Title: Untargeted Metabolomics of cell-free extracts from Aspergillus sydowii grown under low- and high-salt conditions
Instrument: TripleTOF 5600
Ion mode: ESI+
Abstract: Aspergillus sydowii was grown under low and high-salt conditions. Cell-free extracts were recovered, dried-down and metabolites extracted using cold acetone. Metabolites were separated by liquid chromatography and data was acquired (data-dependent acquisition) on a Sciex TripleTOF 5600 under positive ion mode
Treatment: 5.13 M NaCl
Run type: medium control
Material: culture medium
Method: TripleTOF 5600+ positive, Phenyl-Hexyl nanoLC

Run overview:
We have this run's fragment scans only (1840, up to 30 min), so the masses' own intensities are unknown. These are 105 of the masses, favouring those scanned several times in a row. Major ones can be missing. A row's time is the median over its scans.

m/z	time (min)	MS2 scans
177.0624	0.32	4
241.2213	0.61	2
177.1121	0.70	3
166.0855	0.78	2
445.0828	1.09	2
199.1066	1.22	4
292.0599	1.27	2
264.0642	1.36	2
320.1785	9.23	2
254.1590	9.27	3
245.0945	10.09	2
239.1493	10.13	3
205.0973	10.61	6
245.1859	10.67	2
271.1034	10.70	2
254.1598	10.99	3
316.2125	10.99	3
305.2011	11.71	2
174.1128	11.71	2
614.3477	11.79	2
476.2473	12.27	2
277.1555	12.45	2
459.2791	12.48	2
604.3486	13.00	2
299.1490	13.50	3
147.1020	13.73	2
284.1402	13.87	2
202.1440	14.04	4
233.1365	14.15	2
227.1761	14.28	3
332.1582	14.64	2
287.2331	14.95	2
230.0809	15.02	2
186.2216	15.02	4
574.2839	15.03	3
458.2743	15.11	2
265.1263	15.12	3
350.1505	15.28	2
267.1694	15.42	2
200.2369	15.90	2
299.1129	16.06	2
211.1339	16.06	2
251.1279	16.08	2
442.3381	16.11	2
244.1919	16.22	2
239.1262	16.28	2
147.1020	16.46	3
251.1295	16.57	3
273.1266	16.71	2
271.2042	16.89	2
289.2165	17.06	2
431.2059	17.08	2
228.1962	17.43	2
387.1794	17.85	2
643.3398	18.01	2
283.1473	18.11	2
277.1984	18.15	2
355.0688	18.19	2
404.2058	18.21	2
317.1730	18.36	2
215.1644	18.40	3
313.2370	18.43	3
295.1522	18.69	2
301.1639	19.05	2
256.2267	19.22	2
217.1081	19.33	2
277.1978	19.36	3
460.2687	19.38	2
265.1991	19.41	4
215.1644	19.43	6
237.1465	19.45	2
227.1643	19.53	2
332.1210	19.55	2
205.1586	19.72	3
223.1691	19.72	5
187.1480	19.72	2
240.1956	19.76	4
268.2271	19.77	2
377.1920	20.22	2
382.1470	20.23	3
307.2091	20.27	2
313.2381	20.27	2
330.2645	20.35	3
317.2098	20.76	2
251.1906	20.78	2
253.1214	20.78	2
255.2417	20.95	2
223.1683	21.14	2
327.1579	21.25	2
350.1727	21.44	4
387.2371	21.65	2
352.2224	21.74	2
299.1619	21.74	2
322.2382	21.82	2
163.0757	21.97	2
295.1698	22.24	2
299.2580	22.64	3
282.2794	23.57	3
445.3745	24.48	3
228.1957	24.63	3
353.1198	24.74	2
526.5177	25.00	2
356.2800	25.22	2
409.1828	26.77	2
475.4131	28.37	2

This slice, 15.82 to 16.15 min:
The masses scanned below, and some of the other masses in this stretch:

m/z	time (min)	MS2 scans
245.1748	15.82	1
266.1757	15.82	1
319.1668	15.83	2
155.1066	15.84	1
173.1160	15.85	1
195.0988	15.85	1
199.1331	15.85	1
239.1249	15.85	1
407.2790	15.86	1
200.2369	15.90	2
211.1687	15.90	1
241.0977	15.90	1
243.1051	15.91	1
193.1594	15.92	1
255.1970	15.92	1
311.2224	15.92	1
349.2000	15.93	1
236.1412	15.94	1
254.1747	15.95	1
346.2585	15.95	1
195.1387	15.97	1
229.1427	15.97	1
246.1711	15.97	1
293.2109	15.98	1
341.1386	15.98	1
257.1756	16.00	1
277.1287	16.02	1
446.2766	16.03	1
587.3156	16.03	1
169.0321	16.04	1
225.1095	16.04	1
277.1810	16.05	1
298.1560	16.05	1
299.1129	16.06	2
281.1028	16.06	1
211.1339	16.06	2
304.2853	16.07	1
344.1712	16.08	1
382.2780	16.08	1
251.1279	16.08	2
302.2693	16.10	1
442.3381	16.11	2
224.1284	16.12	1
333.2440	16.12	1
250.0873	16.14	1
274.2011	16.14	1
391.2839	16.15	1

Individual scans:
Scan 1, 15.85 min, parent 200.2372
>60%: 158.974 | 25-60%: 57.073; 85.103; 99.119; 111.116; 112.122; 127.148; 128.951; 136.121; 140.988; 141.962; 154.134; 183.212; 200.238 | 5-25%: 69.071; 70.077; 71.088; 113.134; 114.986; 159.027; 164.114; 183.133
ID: Precursor loses NH3 to 183.212. Best ion formula, uncertain: C13H30N+. Some main peaks are unassigned, so the spectrum may be mixed.

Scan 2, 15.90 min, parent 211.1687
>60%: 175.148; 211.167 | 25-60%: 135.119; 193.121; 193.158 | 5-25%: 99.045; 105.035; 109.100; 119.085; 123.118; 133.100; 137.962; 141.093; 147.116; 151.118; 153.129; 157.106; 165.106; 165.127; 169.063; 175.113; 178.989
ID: Precursor loses H2O to 193.158, 2 H2O to 175.148, C2H6O to 165.127. Best ion formula, uncertain: C13H23O2+.
Structure candidates for C13H22O2 [M+H]+, most likely first:
- 2,5,5,8a-tetramethyl-2,3,4,8-tetrahydrochromen-4a-ol, CC1CCC2(O)C(C)(C)C=CCC2(C)O1: 8%
- CC1CCC2(O1)C(C)(C)CCC1OC12C: 6%
- 2,5,5,8a-tetramethyl-2,3,4,6-tetrahydrochromen-4a-ol, CC1CCC2(O)C(C)(C)CC=CC2(C)O1: 4%
- not listed: 82%

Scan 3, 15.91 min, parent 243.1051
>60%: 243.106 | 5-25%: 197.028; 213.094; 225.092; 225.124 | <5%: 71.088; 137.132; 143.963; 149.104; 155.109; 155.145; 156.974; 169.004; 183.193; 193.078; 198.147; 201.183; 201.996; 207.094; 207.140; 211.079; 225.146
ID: Precursor loses CH2O to 213.094, CH4O to 211.079. Low-mass fragments fit 155.145 C10H19O+.

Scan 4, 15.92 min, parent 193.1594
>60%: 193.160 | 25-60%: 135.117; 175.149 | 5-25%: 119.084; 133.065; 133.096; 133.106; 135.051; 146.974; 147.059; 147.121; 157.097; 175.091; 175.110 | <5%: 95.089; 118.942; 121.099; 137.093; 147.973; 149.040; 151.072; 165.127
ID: Precursor loses H2O to 175.149. C13H21O+; most likely C13H20O as [M+H]+. No structure assigned.
Structure candidates for C13H20O [M+H]+, most likely first:
- beta-ionone, CC(=O)C=CC1=C(C)CCCC1(C)C: 19%
- Ionone, CC(=O)C=CC1C(C)=CCCC1(C)C: 12%
- 4-(4,6,6-trimethylcyclohex-3-en-1-yl)but-3-en-2-one, CC(=O)C=CC1CC=C(C)CC1(C)C: 7%
- 4-(2,6,6-trimethylcyclohex-2-en-1-ylidene)butan-2-one, CC(=O)CC=C1C(C)=CCCC1(C)C: 6%
- Cycloionone, CC1=CC=C2C(C)(C)CCCC2(C)O1: 4%
- not listed: 52%

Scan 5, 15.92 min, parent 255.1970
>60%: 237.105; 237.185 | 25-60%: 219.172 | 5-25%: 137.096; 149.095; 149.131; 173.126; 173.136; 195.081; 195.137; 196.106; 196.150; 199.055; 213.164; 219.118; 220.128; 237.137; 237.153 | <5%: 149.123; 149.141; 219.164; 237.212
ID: Precursor loses H2O to 237.185. Best ion formula, uncertain: C15H27O3+.

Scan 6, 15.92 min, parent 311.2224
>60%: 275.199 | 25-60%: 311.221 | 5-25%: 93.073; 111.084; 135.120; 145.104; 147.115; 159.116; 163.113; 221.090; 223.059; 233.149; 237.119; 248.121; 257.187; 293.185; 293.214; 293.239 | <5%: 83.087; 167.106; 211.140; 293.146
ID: Precursor loses H2O to 293.214. C18H31O4+; most likely C18H30O4 as [M+H]+. No structure assigned.

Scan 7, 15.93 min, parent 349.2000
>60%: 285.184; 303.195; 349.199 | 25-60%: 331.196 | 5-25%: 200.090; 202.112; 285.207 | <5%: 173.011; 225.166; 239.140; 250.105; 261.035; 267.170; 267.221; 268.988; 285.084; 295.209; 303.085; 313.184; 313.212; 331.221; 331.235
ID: Precursor loses CH2O2 to 303.195, CH2O2 + H2O to 285.184. The ion is C20H29O5+. This scan alone may not settle the call.

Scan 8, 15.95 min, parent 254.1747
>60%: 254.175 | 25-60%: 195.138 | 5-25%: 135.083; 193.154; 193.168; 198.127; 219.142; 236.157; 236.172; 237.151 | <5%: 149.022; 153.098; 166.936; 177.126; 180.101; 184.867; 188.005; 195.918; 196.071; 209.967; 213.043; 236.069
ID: Best ion formula, uncertain: C14H24NO3+.

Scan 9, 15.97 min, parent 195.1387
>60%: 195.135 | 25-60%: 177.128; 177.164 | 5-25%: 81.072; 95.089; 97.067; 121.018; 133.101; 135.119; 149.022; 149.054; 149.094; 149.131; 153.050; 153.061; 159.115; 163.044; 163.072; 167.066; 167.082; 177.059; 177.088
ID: Precursor loses H2O to 177.128, C2H4O2 to 135.119. Low-mass fragments fit 81.072 C6H9+.

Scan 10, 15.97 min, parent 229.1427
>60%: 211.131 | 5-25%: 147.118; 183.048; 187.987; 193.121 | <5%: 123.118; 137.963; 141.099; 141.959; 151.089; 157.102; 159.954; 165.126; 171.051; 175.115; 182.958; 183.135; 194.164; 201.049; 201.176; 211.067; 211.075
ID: Precursor loses H2O to 211.131. Tentative formulas, best first: C12H21O4+ 0.92. If right, neutral C12H20O4, [M+H]+. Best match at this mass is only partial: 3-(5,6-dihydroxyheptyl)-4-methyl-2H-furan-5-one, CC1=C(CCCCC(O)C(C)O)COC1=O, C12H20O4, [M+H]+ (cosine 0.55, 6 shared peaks).

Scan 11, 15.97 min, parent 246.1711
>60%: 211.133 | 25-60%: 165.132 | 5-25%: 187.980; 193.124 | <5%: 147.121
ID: Precursor loses H2O + NH3 to 211.133. Best ion formula, uncertain: C12H24NO4+.

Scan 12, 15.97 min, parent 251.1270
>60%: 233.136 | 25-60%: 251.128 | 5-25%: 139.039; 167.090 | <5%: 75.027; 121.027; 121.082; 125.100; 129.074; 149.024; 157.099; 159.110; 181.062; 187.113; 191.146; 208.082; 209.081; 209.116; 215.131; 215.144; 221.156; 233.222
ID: Best ion formula, uncertain: C12H20NaO4+. This ion alone may not settle the call.

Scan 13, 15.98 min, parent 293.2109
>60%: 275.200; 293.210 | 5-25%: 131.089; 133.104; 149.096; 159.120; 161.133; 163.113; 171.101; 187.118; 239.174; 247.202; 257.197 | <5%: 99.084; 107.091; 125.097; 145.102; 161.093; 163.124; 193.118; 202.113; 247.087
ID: Elutes with scan 6, and together they fit one molecule, C18H30O4, as [M+H]+ there and [M+H-H2O]+ here. The ion is then C18H29O3+.

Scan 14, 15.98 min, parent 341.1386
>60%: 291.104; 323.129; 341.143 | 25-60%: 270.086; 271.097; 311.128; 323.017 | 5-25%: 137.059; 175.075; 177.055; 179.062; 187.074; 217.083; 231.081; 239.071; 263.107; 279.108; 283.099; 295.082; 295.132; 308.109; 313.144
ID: Precursor loses H2O to 323.129, CO to 313.144, CH2O to 311.128. Tentative formulas, best first: C12H25N2O7S+ 0.27. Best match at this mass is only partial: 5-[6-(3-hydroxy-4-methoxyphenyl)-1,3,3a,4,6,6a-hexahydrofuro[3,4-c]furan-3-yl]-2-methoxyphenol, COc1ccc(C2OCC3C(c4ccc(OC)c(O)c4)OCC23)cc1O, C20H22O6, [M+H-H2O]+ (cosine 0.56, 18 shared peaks).

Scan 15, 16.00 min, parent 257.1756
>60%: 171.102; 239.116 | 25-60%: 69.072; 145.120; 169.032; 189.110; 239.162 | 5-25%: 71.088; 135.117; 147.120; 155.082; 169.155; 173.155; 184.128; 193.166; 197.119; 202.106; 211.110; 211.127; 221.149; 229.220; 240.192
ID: Low-mass fragments fit 69.072 C5H9+.

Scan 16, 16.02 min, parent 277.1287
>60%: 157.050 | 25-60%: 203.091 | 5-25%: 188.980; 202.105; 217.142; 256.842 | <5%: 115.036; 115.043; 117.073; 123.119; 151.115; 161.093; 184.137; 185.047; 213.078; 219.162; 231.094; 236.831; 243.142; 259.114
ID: Tentative formulas, best first: C13H17N4O3+ 0.14.

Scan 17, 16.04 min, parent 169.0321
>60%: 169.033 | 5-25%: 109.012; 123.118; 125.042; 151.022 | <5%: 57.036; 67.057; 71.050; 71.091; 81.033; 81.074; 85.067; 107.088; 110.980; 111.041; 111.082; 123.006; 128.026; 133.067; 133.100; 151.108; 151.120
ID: Precursor loses H2O to 151.022, CO2 to 125.042, C2H4O2 to 109.012. Best ion formula, uncertain: C8H9O2S+. The call may need more than this one scan.

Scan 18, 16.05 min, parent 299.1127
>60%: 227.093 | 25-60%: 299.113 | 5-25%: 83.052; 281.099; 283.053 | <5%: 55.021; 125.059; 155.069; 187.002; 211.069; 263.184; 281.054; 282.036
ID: [M+Na]+ of C12H20O7; best candidate, uncertain: Triethyl citrate, CCOC(=O)CC(O)(CC(=O)OCC)C(=O)OCC. This ion alone may not settle the call.

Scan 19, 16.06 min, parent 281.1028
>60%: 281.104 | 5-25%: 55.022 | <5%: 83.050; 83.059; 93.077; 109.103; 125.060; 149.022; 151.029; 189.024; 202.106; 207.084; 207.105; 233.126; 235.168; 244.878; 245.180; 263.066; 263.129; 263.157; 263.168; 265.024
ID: The ion is C14H17O6+. This ion alone may not settle the call.

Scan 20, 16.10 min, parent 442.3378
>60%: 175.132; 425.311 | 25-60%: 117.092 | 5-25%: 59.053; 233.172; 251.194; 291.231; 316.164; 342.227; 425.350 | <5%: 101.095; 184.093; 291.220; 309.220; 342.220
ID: Precursor loses NH3 to 425.311. [M+NH4]+ of C21H44O8; best candidate, uncertain: PPG (7), CC(O)COC(C)COC(C)COC(C)COC(C)COC(C)COC(C)CO. This scan alone may not settle the call.
Structure candidates for C21H44O8 [M+NH4]+, most likely first:
- PPG (7), CC(O)COC(C)COC(C)COC(C)COC(C)COC(C)COC(C)CO: 54%
- not listed: 46%

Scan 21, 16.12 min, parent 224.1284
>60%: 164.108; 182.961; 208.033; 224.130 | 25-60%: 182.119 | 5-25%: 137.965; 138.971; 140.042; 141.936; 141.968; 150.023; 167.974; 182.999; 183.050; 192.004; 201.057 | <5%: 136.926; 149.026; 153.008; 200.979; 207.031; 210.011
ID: Precursor loses C2H2O to 182.119, C2H4O2 to 164.108. Best ion formula, uncertain: C12H18NO3+.

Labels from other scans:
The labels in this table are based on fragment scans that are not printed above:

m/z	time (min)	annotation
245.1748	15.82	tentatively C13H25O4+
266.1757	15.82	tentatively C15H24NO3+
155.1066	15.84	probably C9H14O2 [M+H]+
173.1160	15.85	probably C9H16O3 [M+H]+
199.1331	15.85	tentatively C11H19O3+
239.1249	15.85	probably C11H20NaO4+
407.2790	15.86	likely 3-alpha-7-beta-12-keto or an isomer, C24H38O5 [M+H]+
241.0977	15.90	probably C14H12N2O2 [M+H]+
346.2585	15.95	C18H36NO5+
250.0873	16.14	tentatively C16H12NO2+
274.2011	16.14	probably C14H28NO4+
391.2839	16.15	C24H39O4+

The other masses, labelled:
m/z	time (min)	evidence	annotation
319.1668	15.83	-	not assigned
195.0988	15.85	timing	probably [M+Na]+ of the molecule that gives 173.1160 (C9H16O3)
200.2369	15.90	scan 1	tentatively C13H30N+ (the spectrum may be mixed)
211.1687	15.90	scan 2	tentatively C13H23O2+
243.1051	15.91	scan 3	not assigned
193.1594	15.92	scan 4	probably C13H20O [M+H]+
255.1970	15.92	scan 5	tentatively C15H27O3+
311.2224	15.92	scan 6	probably C18H30O4 [M+H]+
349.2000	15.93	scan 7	probably C20H29O5+
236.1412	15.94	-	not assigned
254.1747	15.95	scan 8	tentatively C14H24NO3+
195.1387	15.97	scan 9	not assigned
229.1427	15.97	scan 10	not assigned
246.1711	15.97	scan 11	tentatively C12H24NO4+
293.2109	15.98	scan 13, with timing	probably [M+H-H2O]+ of the molecule that gives 311.2224 (C18H30O4)
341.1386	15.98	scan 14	not assigned
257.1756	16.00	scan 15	not assigned
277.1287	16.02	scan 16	not assigned
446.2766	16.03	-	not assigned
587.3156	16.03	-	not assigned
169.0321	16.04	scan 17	tentatively C8H9O2S+
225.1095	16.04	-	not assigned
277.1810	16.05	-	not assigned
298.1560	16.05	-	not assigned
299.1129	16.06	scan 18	tentatively Triethyl citrate, C12H20O7 [M+Na]+, usually a lab contaminant
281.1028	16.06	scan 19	probably C14H17O6+
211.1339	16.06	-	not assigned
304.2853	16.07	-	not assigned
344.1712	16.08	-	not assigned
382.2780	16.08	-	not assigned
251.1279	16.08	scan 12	tentatively C12H20NaO4+
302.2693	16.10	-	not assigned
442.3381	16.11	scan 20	tentatively PPG (7), C21H44O8 [M+NH4]+, usually a lab contaminant
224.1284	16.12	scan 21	tentatively C12H18NO3+
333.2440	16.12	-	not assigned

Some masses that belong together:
- At 15.85 min, 2 masses probably come from one molecule, C9H16O3: 173.1160 [M+H]+ and 195.0988 [M+Na]+.
- At 15.92 min, 2 masses probably come from one molecule, C18H30O4: 311.2224 [M+H]+ and 293.2109 [M+H-H2O]+.